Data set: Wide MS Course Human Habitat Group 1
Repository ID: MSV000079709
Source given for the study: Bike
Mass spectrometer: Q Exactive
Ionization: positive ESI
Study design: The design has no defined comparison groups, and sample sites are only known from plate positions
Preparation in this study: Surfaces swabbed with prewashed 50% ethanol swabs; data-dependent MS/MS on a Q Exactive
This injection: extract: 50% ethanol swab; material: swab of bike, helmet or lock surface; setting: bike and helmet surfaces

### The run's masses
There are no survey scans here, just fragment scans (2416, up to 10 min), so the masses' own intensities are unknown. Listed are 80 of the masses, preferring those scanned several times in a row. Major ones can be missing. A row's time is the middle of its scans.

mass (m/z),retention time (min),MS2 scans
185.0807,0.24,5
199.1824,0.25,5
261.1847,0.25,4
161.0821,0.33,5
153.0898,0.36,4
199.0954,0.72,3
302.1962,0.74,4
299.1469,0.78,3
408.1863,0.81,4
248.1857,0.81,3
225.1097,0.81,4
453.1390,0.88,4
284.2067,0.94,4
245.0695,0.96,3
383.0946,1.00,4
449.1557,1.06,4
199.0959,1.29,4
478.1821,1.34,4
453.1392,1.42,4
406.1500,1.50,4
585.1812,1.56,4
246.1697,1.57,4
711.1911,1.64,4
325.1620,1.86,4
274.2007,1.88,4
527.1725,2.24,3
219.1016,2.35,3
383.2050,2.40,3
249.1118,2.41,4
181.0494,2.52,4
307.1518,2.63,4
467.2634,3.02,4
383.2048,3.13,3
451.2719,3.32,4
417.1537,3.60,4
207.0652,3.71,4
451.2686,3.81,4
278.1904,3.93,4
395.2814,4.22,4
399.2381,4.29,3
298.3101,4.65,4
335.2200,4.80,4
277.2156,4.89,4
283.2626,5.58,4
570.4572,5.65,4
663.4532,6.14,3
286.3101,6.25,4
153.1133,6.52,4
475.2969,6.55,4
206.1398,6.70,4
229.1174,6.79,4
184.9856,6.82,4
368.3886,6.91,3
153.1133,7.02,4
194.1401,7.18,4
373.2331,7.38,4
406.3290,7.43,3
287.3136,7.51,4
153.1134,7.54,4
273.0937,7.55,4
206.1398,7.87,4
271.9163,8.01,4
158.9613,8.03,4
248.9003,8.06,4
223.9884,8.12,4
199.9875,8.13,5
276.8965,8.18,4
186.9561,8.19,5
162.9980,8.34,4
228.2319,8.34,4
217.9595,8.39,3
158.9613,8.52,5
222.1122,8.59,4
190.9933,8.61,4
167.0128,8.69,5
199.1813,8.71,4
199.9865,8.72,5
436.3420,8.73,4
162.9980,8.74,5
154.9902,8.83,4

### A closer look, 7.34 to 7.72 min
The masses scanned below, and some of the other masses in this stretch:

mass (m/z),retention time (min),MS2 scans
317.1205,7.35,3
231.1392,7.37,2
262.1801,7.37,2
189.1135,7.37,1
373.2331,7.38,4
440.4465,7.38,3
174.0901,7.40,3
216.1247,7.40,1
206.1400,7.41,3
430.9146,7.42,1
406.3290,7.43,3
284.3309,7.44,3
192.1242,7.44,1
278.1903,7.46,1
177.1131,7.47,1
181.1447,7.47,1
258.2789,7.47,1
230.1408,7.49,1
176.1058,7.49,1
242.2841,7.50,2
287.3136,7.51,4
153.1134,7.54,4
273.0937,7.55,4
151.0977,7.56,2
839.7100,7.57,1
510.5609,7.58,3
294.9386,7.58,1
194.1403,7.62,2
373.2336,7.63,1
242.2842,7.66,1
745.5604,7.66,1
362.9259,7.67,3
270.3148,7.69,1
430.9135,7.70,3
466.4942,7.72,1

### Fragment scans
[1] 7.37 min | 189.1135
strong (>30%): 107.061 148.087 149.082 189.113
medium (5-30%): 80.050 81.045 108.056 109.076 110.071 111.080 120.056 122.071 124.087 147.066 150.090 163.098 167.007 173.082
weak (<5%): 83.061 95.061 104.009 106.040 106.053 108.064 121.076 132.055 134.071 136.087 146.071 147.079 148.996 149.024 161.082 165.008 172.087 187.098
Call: Ion formula probably C10H13N4+. (p = 0.88)

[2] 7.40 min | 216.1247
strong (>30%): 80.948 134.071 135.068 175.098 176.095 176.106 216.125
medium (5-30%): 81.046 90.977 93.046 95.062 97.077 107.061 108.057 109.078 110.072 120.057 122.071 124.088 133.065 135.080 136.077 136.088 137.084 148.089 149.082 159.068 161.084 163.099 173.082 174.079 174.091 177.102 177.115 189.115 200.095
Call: Ion formula probably C11H14N5+. The call may need more than this one scan.

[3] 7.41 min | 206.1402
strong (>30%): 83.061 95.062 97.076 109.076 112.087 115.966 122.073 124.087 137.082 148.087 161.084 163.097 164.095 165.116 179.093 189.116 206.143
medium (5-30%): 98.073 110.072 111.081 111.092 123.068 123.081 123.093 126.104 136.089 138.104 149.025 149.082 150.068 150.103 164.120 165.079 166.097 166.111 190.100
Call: Small ions: 148.087 C8H10N3+, 111.092 C6H11N2+, 109.076 C6H9N2+, 97.076 C5H9N2+, 83.061 C4H7N2+.

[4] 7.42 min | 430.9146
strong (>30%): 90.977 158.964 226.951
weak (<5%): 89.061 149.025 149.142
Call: Reads as salt cluster ion. (p = 0.84)

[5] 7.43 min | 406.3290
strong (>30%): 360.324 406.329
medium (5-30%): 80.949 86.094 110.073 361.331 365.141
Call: Ion formula probably C23H45NNaO3+. This scan alone may not settle the call. (p = 0.82).
Chance of each structure for C23H45NO3 [M+Na]+: 11-(dodecanoylamino)undecanoic acid, CCCCCCCCCCCC(=O)NCCCCCCCCCCC(=O)O 0.10; Serinolamide A, CCCCCCCCCCCCCC=CCCC(=O)N(C)C(CO)COC 0.03; something else 0.87

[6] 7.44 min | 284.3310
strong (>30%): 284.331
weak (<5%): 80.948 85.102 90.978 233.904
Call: Ion formula probably C19H42N+.

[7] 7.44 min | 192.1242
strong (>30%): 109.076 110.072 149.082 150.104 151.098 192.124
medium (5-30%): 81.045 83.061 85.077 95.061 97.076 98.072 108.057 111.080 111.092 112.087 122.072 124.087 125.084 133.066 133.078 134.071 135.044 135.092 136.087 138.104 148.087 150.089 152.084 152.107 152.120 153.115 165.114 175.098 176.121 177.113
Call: Ion formula C9H14N5+; adduct and structure open. (p = 0.96)

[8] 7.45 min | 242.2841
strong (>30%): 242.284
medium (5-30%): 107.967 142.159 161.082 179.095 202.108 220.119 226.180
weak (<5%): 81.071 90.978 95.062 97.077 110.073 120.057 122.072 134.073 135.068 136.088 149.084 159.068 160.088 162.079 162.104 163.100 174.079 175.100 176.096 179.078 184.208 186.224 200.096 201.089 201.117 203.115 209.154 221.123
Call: Ion formula probably C16H36N+.

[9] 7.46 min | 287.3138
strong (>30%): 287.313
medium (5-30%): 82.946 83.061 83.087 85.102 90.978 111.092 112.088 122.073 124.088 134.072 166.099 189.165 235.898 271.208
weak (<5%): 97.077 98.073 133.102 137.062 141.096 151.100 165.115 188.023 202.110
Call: Small ions: 85.102 C6H13+.

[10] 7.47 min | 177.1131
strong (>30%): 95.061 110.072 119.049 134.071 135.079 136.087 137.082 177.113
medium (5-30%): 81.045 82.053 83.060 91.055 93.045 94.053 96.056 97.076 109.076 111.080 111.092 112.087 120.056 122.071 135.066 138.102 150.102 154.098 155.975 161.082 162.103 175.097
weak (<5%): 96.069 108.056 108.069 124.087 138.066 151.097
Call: Ion formula C9H13N4+; adduct and structure open. (p = 0.99)

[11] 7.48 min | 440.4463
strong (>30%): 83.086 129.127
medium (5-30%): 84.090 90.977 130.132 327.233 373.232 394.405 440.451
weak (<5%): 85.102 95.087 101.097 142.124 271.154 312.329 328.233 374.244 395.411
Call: Candidate ion formulas, none certain: C28H58NO2+, score 0.65. If right, neutral C28H57NO2, [M+H]+. Mass differences fit C2H6O to 394.405. Small ions: 129.127 C8H17O+, 83.086 C6H11+.

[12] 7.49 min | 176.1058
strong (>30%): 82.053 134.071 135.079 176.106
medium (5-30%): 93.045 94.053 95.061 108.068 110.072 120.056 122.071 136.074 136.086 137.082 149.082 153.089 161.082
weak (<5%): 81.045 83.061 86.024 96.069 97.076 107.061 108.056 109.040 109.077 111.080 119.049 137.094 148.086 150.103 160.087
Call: Ion formula probably C11H14NO+. The call may need more than this one scan.

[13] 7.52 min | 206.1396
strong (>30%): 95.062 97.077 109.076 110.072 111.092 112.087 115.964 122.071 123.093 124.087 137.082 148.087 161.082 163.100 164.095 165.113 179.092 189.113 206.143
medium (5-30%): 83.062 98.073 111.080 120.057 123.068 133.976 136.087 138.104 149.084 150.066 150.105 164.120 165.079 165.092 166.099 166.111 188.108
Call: Candidate ion formulas, none certain: C10H16N5+, score 0.58. Mass differences fit NH3 to 189.113, C2H7N to 161.082. Small ions: 148.087 C8H10N3+, 122.071 C6H8N3+, 111.092 C6H11N2+, 109.076 C6H9N2+, 97.077 C5H9N2+.

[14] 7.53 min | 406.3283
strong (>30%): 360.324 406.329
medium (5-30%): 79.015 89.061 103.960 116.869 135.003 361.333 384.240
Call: Ion formula probably C23H45NNaO3+. This scan alone may not settle the call. (p = 0.87)

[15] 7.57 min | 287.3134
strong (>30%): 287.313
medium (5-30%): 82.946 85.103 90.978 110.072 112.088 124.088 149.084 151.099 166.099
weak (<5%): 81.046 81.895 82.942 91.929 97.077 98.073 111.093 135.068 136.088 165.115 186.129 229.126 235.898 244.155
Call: Small ions: 81.046 C4H5N2+.

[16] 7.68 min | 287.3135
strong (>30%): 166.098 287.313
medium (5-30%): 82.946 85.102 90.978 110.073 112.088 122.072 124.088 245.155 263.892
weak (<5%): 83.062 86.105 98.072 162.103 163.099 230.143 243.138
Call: Ion formula probably C18H40NO+. The selected precursor is its M+1 isotope peak.

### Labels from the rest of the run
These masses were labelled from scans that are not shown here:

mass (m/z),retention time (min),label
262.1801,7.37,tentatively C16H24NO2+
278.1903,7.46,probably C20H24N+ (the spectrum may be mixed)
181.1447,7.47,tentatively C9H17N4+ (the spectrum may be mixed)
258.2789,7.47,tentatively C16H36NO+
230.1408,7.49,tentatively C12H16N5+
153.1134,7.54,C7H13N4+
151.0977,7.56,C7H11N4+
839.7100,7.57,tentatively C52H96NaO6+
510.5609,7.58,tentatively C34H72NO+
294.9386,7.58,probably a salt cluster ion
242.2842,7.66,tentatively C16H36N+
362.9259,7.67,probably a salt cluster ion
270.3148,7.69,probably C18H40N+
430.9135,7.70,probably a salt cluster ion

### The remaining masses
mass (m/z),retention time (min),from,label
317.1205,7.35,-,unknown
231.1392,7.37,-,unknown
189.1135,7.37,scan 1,tentatively C10H13N4+
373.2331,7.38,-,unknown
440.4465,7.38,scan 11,unknown
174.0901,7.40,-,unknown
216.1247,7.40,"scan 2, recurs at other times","tentatively C11H14N5+ (perhaps background, or a peak's tail)"
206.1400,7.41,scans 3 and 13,unknown
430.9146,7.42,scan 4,probably a salt cluster ion
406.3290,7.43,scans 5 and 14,tentatively C23H45NNaO3+
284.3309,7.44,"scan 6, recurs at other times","tentatively C19H42N+ (perhaps background, or a peak's tail)"
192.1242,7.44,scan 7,C9H14N5+
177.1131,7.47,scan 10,C9H13N4+
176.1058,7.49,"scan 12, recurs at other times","tentatively C11H14NO+ (perhaps background, or a peak's tail)"
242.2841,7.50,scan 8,tentatively C16H36N+
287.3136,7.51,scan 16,perhaps an isotope peak of C18H40NO+
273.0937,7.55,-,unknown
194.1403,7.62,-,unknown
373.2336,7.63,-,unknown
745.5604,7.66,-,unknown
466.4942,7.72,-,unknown